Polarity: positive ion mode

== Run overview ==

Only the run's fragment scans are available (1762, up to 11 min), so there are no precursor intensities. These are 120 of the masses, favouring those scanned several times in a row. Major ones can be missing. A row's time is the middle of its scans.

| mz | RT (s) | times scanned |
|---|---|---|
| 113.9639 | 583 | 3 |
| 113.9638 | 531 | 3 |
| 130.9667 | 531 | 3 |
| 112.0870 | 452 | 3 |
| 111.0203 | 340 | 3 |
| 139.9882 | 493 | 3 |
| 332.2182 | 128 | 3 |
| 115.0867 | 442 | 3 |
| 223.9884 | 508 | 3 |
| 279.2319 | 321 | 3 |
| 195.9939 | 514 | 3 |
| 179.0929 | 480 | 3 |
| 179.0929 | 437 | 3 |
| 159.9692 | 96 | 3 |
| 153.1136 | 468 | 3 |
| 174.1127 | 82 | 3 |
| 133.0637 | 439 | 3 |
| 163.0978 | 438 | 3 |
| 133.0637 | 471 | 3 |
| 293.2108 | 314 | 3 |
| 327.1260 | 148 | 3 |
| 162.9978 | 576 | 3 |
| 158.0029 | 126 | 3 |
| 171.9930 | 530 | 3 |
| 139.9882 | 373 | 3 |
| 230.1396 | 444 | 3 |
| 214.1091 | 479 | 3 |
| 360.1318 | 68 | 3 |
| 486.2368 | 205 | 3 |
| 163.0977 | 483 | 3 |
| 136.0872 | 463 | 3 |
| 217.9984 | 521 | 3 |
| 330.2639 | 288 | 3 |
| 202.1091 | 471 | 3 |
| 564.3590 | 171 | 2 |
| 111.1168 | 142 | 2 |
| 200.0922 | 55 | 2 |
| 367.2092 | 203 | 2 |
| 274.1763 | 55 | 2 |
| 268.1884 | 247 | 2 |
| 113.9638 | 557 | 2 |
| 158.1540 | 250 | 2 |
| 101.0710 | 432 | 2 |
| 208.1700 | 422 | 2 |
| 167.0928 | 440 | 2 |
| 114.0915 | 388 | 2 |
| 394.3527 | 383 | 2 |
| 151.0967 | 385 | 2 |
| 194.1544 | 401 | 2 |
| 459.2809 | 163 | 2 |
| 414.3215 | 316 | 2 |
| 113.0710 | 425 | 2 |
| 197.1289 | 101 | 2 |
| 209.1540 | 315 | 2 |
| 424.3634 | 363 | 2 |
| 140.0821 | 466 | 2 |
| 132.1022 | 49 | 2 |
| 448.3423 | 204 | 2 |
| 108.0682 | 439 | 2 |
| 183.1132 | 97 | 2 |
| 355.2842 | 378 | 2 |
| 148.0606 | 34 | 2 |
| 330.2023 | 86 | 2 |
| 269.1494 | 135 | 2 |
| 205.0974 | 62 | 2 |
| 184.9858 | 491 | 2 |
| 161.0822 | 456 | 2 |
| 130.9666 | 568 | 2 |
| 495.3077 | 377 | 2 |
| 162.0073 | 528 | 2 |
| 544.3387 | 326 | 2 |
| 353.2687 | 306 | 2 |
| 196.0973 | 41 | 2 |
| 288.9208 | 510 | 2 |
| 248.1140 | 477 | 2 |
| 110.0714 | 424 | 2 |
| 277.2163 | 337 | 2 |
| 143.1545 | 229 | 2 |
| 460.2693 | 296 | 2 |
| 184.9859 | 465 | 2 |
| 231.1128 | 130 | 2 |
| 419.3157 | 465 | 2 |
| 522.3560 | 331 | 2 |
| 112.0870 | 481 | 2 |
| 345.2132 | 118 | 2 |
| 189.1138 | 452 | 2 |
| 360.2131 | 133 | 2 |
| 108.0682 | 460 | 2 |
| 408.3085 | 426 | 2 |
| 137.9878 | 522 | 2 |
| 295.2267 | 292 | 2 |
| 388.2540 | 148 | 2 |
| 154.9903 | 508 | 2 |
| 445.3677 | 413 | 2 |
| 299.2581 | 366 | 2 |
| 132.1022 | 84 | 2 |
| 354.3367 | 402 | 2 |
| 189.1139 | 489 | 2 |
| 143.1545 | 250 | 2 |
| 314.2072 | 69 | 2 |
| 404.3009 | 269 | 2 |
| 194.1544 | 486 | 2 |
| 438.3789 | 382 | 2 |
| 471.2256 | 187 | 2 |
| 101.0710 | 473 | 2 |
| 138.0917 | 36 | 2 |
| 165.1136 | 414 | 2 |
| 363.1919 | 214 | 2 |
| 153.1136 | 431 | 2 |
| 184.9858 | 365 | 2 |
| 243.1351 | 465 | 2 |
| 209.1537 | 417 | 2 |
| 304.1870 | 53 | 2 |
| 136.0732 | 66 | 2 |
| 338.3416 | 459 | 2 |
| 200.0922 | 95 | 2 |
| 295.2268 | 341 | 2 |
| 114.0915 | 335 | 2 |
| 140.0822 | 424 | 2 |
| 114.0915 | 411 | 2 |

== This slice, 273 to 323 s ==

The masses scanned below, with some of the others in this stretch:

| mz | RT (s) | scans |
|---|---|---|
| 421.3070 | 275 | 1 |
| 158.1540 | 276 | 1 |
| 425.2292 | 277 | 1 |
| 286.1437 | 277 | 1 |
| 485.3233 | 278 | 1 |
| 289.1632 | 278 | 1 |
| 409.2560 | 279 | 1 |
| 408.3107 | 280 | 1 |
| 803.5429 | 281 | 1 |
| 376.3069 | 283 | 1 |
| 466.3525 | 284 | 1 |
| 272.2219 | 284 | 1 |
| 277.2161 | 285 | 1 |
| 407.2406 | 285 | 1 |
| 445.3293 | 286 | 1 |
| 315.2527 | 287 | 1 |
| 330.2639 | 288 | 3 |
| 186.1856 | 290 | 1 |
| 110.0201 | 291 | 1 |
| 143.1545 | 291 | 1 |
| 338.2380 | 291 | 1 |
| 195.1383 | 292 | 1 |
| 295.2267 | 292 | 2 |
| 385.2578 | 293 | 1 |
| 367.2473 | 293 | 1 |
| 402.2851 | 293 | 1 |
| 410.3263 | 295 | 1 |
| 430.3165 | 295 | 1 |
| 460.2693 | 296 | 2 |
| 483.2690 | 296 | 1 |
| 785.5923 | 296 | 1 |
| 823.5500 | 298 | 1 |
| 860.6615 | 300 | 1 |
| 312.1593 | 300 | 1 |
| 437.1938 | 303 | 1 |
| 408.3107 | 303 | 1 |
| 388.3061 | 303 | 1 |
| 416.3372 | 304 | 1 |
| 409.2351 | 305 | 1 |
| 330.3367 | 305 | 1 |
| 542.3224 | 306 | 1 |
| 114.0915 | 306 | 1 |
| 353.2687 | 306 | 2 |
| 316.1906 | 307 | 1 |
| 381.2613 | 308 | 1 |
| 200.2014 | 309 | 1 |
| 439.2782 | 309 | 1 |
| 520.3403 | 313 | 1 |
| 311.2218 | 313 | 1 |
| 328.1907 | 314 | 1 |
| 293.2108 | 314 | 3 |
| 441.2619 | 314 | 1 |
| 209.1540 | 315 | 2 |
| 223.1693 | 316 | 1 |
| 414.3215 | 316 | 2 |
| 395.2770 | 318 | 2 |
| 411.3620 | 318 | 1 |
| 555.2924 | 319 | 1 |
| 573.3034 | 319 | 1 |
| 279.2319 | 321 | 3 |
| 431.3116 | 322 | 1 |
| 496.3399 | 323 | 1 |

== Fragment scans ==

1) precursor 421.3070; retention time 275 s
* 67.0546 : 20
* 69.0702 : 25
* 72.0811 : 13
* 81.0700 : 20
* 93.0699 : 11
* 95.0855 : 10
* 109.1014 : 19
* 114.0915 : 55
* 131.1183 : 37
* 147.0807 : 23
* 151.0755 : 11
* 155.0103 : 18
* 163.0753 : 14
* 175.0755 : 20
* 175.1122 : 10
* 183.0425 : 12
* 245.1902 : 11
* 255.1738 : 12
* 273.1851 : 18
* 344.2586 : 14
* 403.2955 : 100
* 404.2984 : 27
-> Likely formula C24H40N2O4 ([M+H]+, ion C24H41N2O4+). This scan alone may not settle the call. Confidence 0.76.
Fragment ions: 67.0546 = C5H7+ | 69.0702 = C5H9+ | 72.0811 = C4H10N+ | 81.0700 = C6H9+ | 93.0699 = C7H9+ | 95.0855 = C7H11+ | 109.1014 = C8H13+ | 114.0915 = C6H12NO+ | 131.1183 = C6H15N2O+ | 147.0807 = C10H11O+ | 151.0755 = C9H11O2+ | 163.0753 = C10H11O2+ | 175.0755 = C11H11O2+ | 175.1122 = C12H15O+ | 245.1902 = C17H25O+ | 273.1851 = C18H25O2+ | 344.2586 = C22H34NO2+ (C2H7NO2 lost) | 403.2955 = C24H39N2O3+ (H2O lost)

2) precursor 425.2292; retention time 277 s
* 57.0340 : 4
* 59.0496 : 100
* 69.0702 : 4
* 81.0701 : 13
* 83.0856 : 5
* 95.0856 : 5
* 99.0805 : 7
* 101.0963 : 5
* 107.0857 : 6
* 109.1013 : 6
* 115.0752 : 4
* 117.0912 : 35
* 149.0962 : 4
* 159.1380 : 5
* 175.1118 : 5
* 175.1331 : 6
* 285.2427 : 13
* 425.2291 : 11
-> Low-mass fragments fit 117.0912 C6H13O2+, 109.1013 C8H13+, 107.0857 C8H11+, 101.0963 C6H13O+, 99.0805 C6H11O+, 81.0701 C6H9+, 59.0496 C3H7O+. Tentative formulas, best first: C19H38O8P+ 0.17. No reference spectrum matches.

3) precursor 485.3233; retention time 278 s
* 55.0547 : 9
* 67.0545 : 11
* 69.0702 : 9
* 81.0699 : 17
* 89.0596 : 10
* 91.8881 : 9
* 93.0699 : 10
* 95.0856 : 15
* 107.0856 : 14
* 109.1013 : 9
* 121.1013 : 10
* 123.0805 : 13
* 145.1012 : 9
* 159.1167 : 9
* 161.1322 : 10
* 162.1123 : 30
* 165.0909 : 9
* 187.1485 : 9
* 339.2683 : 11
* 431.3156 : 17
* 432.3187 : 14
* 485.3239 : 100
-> Best ion formula, uncertain: C28H46NaO5+. Another ion of the same compound would help confirm this. Confidence 0.54.
Fragment ions: 55.0547 = C4H7+ | 67.0545 = C5H7+ | 69.0702 = C5H9+ | 81.0699 = C6H9+ | 93.0699 = C7H9+ | 95.0856 = C7H11+ | 107.0856 = C8H11+ | 109.1013 = C8H13+ | 121.1013 = C9H13+ | 123.0805 = C8H11O+ | 145.1012 = C11H13+ | 159.1167 = C12H15+ | 161.1322 = C12H17+ | 165.0909 = C10H13O2+ | 187.1485 = C14H19+ | 339.2683 = C24H35O+ | 431.3156 = C27H43O4+ (CH3NaO lost) | 485.3239 = C28H46NaO5+ (precursor)

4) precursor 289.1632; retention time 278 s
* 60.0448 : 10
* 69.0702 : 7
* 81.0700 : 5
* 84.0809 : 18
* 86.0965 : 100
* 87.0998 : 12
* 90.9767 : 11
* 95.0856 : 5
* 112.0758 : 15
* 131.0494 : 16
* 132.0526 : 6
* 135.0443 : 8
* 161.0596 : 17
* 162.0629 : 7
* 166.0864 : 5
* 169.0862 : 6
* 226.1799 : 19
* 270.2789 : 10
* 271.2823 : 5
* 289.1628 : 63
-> Low-mass fragments fit 169.0862 C9H13O3+, 166.0864 C9H12NO2+, 112.0758 C6H10NO+, 95.0856 C7H11+, 86.0965 C5H12N+, 84.0809 C5H10N+, 69.0702 C5H9+, 60.0448 C2H6NO+. Possible markers: 86.0965 (leucine or isoleucine immonium), 84.0809 (lysine or pipecolate immonium). Formula: undetermined. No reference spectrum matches.

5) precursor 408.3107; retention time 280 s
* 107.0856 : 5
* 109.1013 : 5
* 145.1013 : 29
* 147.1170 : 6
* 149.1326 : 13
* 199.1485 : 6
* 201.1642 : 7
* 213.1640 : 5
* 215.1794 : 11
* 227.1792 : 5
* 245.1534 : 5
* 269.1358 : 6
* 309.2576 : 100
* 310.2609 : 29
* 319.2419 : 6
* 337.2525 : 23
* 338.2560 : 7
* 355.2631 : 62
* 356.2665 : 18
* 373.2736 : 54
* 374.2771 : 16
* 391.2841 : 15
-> [M+NH4]+ of C24H38O4. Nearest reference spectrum 12-Ketolithocholic acid, CC(CCC(=O)O)C1CCC2C3CCC4CC(O)CCC4(C)C3CC(=O)C12C; the fit is partial, so an isomer is as likely.
Fragment ions: 107.0856 = C8H11+ | 109.1013 = C8H13+ | 145.1013 = C11H13+ | 147.1170 = C11H15+ | 149.1326 = C11H17+ | 199.1485 = C15H19+ | 201.1642 = C15H21+ | 213.1640 = C16H21+ | 215.1794 = C16H23+ | 309.2576 = C23H33+ | 337.2525 = C24H33O+ | 355.2631 = C24H35O2+ (2 H2O + NH3 lost) | 373.2736 = C24H37O3+ (H2O + NH3 lost) | 391.2841 = C24H39O4+ (NH3 lost)

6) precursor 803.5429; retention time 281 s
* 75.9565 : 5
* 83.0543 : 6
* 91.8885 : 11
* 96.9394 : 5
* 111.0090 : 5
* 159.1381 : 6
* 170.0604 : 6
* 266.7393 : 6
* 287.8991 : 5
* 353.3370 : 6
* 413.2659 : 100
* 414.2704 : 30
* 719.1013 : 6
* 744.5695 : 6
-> Appears at about the same time as scan 5, and together they fit one molecule, C24H38O4, as [M+NH4]+ there and [2M+Na]+ here. So this ion is probably C48H76NaO8+.
Fragment ions: 159.1381 = C9H19O2+ | 413.2659 = C24H38NaO4+

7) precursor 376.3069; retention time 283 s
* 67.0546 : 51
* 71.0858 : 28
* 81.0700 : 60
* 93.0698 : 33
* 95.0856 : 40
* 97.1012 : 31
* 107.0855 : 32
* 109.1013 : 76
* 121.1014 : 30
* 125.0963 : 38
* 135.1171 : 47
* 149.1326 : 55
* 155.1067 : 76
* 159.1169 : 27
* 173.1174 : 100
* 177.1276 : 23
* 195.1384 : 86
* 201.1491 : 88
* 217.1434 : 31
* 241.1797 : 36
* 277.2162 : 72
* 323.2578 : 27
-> Likely formula C20H38O5 ([M+NH4]+, ion C20H42NO5+). Confidence 0.88.
Fragment ions: 67.0546 = C5H7+ | 71.0858 = C5H11+ | 81.0700 = C6H9+ | 93.0698 = C7H9+ | 95.0856 = C7H11+ | 97.1012 = C7H13+ | 107.0855 = C8H11+ | 109.1013 = C8H13+ | 121.1014 = C9H13+ | 125.0963 = C8H13O+ | 135.1171 = C10H15+ | 149.1326 = C11H17+ | 155.1067 = C9H15O2+ | 159.1169 = C12H15+ | 173.1174 = C9H17O3+ | 177.1276 = C12H17O+ | 195.1384 = C12H19O2+ | 201.1491 = C11H21O3+ | 217.1434 = C11H21O4+ | 277.2162 = C18H29O2+ | 323.2578 = C20H35O3+ (2 H2O + NH3 lost)

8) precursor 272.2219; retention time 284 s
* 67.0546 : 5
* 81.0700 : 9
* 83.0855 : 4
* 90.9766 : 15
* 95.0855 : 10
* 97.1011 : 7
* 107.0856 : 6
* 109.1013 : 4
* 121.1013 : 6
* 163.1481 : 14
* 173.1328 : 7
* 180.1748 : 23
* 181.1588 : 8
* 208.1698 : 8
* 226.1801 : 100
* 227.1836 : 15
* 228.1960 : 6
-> Likely formula C15H29NO3 ([M+H]+, ion C15H30NO3+). Confidence 0.84.
Fragment ions: 67.0546 = C5H7+ | 81.0700 = C6H9+ | 83.0855 = C6H11+ | 95.0855 = C7H11+ | 97.1011 = C7H13+ | 107.0856 = C8H11+ | 109.1013 = C8H13+ | 121.1013 = C9H13+ | 163.1481 = C12H19+ | 173.1328 = C13H17+ | 180.1748 = C12H22N+ (C3H8O3 lost) | 181.1588 = C12H21O+ (C3H9NO2 lost) | 208.1698 = C13H22NO+ | 226.1801 = C13H24NO2+ (C2H6O lost) | 228.1960 = C13H26NO2+ (C2H4O lost)

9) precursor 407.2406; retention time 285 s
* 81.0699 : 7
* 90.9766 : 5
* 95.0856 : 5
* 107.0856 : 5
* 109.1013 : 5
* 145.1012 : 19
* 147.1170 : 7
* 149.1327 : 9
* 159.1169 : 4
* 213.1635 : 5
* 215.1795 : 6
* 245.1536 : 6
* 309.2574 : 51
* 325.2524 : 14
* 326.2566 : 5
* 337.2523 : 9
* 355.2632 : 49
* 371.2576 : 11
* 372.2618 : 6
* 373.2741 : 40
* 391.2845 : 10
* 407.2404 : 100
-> Best ion formula, uncertain: C21H36NaO6+. Another ion of the same compound would help confirm this. Some main peaks are unassigned, so the spectrum may be mixed.

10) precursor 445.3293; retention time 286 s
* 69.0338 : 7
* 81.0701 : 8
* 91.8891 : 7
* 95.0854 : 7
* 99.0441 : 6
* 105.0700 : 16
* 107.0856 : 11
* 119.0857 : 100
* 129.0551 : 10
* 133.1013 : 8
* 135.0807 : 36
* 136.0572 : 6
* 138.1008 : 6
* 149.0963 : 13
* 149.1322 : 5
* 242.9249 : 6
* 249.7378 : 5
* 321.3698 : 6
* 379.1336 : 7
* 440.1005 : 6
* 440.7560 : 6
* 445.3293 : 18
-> Low-mass fragments fit 149.1322 C11H17+, 149.0963 C10H13O+, 135.0807 C9H11O+, 133.1013 C10H13+, 129.0551 C6H9O3+, 119.0857 C9H11+, 107.0856 C8H11+, 105.0700 C8H9+, 99.0441 C5H7O2+, 95.0854 C7H11+, 81.0701 C6H9+, 69.0338 C4H5O+. Tentative formulas, best first: C22H46N4O3P+ 0.09. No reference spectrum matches.

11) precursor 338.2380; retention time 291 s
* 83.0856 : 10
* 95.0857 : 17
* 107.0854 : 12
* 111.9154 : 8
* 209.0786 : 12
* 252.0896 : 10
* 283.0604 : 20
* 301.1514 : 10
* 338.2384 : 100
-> Best ion formula, uncertain: C18H34NaO4+. What was isolated is the M+1 isotope of that ion. Confidence 0.73.

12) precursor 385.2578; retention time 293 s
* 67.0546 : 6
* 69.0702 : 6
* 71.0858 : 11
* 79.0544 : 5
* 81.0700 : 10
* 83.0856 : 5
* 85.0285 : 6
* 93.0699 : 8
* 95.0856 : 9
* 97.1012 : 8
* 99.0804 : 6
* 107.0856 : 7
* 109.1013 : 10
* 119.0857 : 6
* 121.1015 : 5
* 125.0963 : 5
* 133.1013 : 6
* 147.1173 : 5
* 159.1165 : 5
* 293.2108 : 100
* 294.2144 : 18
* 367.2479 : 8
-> A weak lead: MG 18:3;O2, C21H36O6, [M+H]+. Confidence 0.58.
Fragment ions: 67.0546 = C5H7+ | 69.0702 = C5H9+ | 71.0858 = C5H11+ | 79.0544 = C6H7+ | 81.0700 = C6H9+ | 83.0856 = C6H11+ | 85.0285 = C4H5O2+ | 93.0699 = C7H9+ | 95.0856 = C7H11+ | 97.1012 = C7H13+ | 99.0804 = C6H11O+ | 107.0856 = C8H11+ | 109.1013 = C8H13+ | 119.0857 = C9H11+ | 121.1015 = C9H13+ | 125.0963 = C8H13O+ | 133.1013 = C10H13+ | 147.1173 = C11H15+ | 159.1165 = C12H15+ | 293.2108 = C18H29O3+ (C3H8O3 lost) | 367.2479 = C21H35O5+ (H2O lost)

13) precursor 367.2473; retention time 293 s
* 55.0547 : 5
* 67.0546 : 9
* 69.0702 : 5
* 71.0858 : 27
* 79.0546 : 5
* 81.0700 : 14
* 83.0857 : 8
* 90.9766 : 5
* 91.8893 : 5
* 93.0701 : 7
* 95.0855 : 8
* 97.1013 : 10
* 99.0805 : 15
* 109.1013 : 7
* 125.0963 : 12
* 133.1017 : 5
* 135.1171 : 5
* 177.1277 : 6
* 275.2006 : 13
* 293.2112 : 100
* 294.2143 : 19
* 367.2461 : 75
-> Elutes with scan 12, and together they fit one molecule, C21H36O6, as [M+H]+ there and [M+H-H2O]+ here. From this scan alone: Tentative formulas, best first: C21H35O5+ 0.51. If C21H35O5+: assigned product ions: 293.2112 C18H29O3+, 275.2006 C18H27O2+, 177.1277 C12H17O+, 135.1171 C10H15+, 133.1017 C10H13+, 125.0963 C8H13O+, 109.1013 C8H13+, 99.0805 C6H11O+, 97.1013 C7H13+, 95.0855 C7H11+, 93.0701 C7H9+, 83.0857 C6H11+, 81.0700 C6H9+, 79.0546 C6H7+, 71.0858 C5H11+, 69.0702 C5H9+, 67.0546 C5H7+, 55.0547 C4H7+. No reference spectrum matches.

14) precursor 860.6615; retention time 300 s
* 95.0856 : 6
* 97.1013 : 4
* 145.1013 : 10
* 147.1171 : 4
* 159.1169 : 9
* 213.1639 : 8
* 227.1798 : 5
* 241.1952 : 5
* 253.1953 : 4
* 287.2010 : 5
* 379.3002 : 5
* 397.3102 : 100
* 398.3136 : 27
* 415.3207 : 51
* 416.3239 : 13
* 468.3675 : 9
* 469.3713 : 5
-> Low-mass fragments fit 159.1169 C12H15+, 145.1013 C11H13+, 95.0856 C7H11+. Formula: undetermined. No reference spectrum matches.

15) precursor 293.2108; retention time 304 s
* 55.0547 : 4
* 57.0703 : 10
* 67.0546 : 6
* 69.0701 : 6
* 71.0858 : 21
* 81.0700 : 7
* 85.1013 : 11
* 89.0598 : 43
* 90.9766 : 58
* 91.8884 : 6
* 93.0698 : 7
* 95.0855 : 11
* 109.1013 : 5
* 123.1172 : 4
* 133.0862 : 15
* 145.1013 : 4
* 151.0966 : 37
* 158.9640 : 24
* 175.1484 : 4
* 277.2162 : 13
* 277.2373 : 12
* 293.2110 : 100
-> Best ion formula, uncertain: C18H29O3+. This scan alone may not settle the call.

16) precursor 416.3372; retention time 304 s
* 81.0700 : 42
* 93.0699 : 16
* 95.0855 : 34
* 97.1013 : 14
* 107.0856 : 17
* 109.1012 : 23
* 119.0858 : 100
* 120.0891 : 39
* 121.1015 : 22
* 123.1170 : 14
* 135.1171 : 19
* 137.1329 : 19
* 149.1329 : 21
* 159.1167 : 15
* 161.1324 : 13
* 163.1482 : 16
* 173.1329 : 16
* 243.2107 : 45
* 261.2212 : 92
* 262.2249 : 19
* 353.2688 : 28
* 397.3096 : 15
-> Best ion formula, uncertain: C23H46NO5+. Confidence 0.59.
Fragment ions: 81.0700 = C6H9+ | 93.0699 = C7H9+ | 95.0855 = C7H11+ | 97.1013 = C7H13+ | 107.0856 = C8H11+ | 109.1012 = C8H13+ | 119.0858 = C9H11+ | 121.1015 = C9H13+ | 123.1170 = C9H15+ | 135.1171 = C10H15+ | 137.1329 = C10H17+ | 149.1329 = C11H17+ | 159.1167 = C12H15+ | 161.1324 = C12H17+ | 163.1482 = C12H19+ | 173.1329 = C13H17+ | 353.2688 = C21H37O4+

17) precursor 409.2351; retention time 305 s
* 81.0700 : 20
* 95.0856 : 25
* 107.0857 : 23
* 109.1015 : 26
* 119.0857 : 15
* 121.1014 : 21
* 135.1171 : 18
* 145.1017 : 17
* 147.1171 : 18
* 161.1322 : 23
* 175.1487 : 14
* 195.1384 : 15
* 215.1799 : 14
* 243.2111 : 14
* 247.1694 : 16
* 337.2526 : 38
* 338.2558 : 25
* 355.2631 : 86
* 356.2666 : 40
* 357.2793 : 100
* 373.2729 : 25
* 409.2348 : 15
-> Best ion formula, uncertain: C21H38KO5+. Another ion of the same compound would help confirm this.

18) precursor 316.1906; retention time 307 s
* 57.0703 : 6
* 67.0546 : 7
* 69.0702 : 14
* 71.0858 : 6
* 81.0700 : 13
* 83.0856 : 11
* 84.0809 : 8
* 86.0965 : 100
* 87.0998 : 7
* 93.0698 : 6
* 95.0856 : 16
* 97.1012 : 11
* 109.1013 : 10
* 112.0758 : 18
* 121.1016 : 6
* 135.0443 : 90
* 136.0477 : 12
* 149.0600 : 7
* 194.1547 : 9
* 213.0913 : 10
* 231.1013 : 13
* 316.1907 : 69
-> Likely piperettine, O=C(CCCCC=Cc1ccc2c(c1)OCO2)N1CCCCC1 (C19H25NO3, [M+H]+). Confidence 0.76. Likely class: Benzodioxoles.
Candidates for C19H25NO3 [M+H]+, with the chance of each: 0.76 piperettine, O=C(CCCCC=Cc1ccc2c(c1)OCO2)N1CCCCC1 | 0.24 not listed
Fragment ions: 57.0703 = C4H9+ | 67.0546 = C5H7+ | 69.0702 = C5H9+ | 71.0858 = C5H11+ | 81.0700 = C6H9+ | 83.0856 = C6H11+ | 84.0809 = C5H10N+ tetrahydropyridinium (piperidine type) | 86.0965 = C5H12N+ | 93.0698 = C7H9+ | 95.0856 = C7H11+ | 97.1012 = C7H13+ | 109.1013 = C8H13+ | 112.0758 = C6H10NO+ | 121.1016 = C9H13+ | 135.0443 = C8H7O2+ | 149.0600 = C9H9O2+ | 194.1547 = C12H20NO+ | 213.0913 = C14H13O2+ | 231.1013 = C14H15O3+ (C5H11N lost) | 316.1907 = C19H26NO3+ (precursor)

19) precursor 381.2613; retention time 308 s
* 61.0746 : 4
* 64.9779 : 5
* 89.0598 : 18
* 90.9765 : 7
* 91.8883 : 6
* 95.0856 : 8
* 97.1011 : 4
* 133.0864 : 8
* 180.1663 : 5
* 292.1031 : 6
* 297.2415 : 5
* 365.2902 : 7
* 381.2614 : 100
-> The ion is C20H38NaO5+. Another ion of the same compound would help confirm this.

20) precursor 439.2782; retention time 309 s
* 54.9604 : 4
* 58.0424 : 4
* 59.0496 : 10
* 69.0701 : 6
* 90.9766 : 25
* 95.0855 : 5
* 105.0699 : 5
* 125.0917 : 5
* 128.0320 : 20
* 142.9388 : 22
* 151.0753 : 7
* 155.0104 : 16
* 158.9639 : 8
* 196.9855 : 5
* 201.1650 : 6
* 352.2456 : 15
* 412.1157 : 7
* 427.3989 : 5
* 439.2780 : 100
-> Likely formula C21H40N2O6 ([M+Na]+, ion C21H40N2NaO6+). This scan alone may not settle the call. Confidence 0.91.
Fragment ions: 59.0496 = C3H7O+ | 69.0701 = C5H9+ | 95.0855 = C7H11+ | 105.0699 = C8H9+ | 128.0320 = C3H7NNaO3+ | 151.0753 = C9H11O2+ | 201.1650 = C15H21+ | 352.2456 = C18H35NNaO4+ (C3H5NO2 lost) | 439.2780 = C21H40N2NaO6+ (precursor)

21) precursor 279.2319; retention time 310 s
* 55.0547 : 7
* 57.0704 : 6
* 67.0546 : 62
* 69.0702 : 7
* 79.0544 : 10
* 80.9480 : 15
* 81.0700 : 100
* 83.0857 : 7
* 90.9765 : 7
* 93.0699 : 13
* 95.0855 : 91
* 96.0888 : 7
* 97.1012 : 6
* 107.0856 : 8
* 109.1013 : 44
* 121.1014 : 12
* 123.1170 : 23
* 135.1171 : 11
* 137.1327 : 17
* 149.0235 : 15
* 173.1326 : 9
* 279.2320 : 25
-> A weak lead: FA 18:2;O, C18H32O3, [M+H-H2O]+. Confidence 0.55.
Fragment ions: 55.0547 = C4H7+ | 57.0704 = C4H9+ | 67.0546 = C5H7+ | 69.0702 = C5H9+ | 79.0544 = C6H7+ | 81.0700 = C6H9+ | 83.0857 = C6H11+ | 93.0699 = C7H9+ | 95.0855 = C7H11+ | 97.1012 = C7H13+ | 107.0856 = C8H11+ | 109.1013 = C8H13+ | 121.1014 = C9H13+ | 123.1170 = C9H15+ | 135.1171 = C10H15+ | 137.1327 = C10H17+ | 279.2320 = C18H31O2+ (precursor)

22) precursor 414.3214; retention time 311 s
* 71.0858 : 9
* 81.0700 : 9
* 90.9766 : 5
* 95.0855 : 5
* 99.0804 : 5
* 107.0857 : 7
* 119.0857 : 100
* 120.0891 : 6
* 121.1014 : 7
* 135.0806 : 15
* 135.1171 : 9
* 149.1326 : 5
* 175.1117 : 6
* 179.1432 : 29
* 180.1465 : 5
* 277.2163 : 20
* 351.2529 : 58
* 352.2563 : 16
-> Best ion formula, uncertain: C23H44NO5+. Confidence 0.65.
Fragment ions: 71.0858 = C5H11+ | 81.0700 = C6H9+ | 95.0855 = C7H11+ | 99.0804 = C6H11O+ | 107.0857 = C8H11+ | 119.0857 = C9H11+ | 121.1014 = C9H13+ | 135.0806 = C9H11O+ | 135.1171 = C10H15+ | 149.1326 = C11H17+ | 175.1117 = C12H15O+ | 179.1432 = C12H19O+ | 351.2529 = C21H35O4+

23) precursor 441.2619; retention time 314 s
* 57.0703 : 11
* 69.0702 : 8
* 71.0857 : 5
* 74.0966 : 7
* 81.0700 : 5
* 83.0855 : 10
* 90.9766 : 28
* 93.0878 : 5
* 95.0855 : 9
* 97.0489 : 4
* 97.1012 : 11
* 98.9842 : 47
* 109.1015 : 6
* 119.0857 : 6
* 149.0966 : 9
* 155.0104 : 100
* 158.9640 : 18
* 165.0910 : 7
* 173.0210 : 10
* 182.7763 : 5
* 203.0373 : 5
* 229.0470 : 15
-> A weak lead: LPG O-14:1, C20H41O8P, [M+H]+. Confidence 0.61.
Fragment ions: 57.0703 = C4H9+ | 69.0702 = C5H9+ | 71.0857 = C5H11+ | 81.0700 = C6H9+ | 83.0855 = C6H11+ | 95.0855 = C7H11+ | 97.1012 = C7H13+ | 98.9842 = H4O4P+ | 109.1015 = C8H13+ | 119.0857 = C9H11+ | 149.0966 = C10H13O+ | 155.0104 = C3H8O5P+ | 165.0910 = C10H13O2+ | 173.0210 = C3H10O6P+ | 229.0470 = C6H14O7P+

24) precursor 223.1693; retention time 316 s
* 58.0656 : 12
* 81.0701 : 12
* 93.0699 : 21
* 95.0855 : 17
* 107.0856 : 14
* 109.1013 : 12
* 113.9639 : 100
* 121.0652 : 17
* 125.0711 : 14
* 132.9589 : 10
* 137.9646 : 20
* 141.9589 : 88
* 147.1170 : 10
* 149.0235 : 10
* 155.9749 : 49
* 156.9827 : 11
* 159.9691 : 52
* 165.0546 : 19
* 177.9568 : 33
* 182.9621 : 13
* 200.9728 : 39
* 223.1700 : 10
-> Best ion formula, uncertain: C14H23O2+. Some main peaks are unassigned, so the spectrum may be mixed.

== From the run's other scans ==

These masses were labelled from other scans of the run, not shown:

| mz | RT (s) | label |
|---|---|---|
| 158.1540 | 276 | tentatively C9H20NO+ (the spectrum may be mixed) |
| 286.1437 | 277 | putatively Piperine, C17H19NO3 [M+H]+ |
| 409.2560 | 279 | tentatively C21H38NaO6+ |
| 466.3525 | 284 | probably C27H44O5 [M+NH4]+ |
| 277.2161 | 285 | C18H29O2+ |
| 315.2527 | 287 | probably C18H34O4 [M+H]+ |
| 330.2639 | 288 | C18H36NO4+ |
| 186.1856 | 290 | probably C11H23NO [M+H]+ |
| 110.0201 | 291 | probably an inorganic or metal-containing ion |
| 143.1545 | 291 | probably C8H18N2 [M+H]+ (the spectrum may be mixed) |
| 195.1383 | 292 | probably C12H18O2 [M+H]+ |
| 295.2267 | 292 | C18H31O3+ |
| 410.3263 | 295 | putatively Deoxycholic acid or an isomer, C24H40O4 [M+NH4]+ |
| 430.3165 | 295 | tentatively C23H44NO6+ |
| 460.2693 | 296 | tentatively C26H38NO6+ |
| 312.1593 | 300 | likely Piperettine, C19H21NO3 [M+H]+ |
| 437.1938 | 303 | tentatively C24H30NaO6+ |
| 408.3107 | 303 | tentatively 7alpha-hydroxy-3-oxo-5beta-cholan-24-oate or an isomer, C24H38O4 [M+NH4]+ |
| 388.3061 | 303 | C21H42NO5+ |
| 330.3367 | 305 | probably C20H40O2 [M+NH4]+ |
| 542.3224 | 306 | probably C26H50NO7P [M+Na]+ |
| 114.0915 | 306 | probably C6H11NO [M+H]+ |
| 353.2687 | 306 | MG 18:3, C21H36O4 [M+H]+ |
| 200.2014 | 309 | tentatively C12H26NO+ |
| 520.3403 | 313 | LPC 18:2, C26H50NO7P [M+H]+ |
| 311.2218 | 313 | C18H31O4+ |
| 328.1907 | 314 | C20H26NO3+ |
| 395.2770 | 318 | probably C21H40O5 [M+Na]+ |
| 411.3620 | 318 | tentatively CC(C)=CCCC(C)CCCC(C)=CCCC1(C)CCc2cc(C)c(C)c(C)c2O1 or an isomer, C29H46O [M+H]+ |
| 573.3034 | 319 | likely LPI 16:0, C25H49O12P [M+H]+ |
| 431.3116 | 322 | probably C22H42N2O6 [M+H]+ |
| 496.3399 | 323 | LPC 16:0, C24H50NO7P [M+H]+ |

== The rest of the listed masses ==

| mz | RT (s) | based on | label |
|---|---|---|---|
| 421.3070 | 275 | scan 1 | probably C24H40N2O4 [M+H]+ |
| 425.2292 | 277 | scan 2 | not assigned |
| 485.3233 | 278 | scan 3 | tentatively C28H46NaO5+ |
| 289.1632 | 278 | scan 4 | not assigned |
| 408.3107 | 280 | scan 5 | tentatively 12-Ketolithocholic acid or an isomer, C24H38O4 [M+NH4]+ |
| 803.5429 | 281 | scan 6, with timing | probably [2M+Na]+ of the molecule that gives 408.3107 (tentatively 12-Ketolithocholic acid or an isomer) |
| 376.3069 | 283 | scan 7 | probably C20H38O5 [M+NH4]+ |
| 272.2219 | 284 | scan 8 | probably C15H29NO3 [M+H]+ |
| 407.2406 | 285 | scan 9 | tentatively C21H36NaO6+ (the spectrum may be mixed) |
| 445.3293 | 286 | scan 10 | not assigned |
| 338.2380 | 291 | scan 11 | perhaps an isotope peak of C18H34NaO4+ |
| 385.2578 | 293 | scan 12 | tentatively MG 18:3;O2, C21H36O6 [M+H]+ |
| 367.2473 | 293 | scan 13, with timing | probably [M+H-H2O]+ of the molecule that gives 385.2578 (tentatively MG 18:3;O2) |
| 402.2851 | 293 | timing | probably [M+NH4]+ of the molecule that gives 385.2578 (tentatively MG 18:3;O2) |
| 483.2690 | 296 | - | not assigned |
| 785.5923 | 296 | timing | probably [2M+H]+ of the molecule that gives 410.3263 (putatively Deoxycholic acid or an isomer) |
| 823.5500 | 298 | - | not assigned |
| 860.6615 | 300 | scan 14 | not assigned |
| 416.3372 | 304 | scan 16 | tentatively C23H46NO5+ |
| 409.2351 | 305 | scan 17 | tentatively C21H38KO5+ |
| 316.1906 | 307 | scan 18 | likely piperettine, C19H25NO3 [M+H]+ |
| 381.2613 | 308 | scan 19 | probably C20H38NaO5+ |
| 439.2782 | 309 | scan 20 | probably C21H40N2O6 [M+Na]+ |
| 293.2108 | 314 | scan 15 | tentatively C18H29O3+ |
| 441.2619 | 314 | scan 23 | tentatively LPG O-14:1, C20H41O8P [M+H]+ |
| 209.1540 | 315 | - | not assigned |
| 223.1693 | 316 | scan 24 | tentatively C14H23O2+ (the spectrum may be mixed) |
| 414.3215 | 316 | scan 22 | tentatively C23H44NO5+ |
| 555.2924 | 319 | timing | probably [M+H-H2O]+ of the molecule that gives 573.3034 (likely LPI 16:0) |
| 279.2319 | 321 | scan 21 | tentatively FA 18:2;O, C18H32O3 [M+H-H2O]+ |

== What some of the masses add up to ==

- At 280 s, 2 masses probably come from one molecule, tentatively 12-Ketolithocholic acid or an isomer (C24H38O4): 408.3107 [M+NH4]+ and 803.5429 [2M+Na]+.
- At 293 s, 3 masses probably come from one molecule, tentatively MG 18:3;O2 (C21H36O6): 385.2578 [M+H]+, 402.2851 [M+NH4]+ and 367.2473 [M+H-H2O]+.
- At 295 s, 2 masses probably come from one molecule, putatively Deoxycholic acid or an isomer (C24H40O4): 410.3263 [M+NH4]+ and 785.5923 [2M+H]+.
- At 319 s, 2 masses probably come from one molecule, likely LPI 16:0 (C25H49O12P): 573.3034 [M+H]+ and 555.2924 [M+H-H2O]+.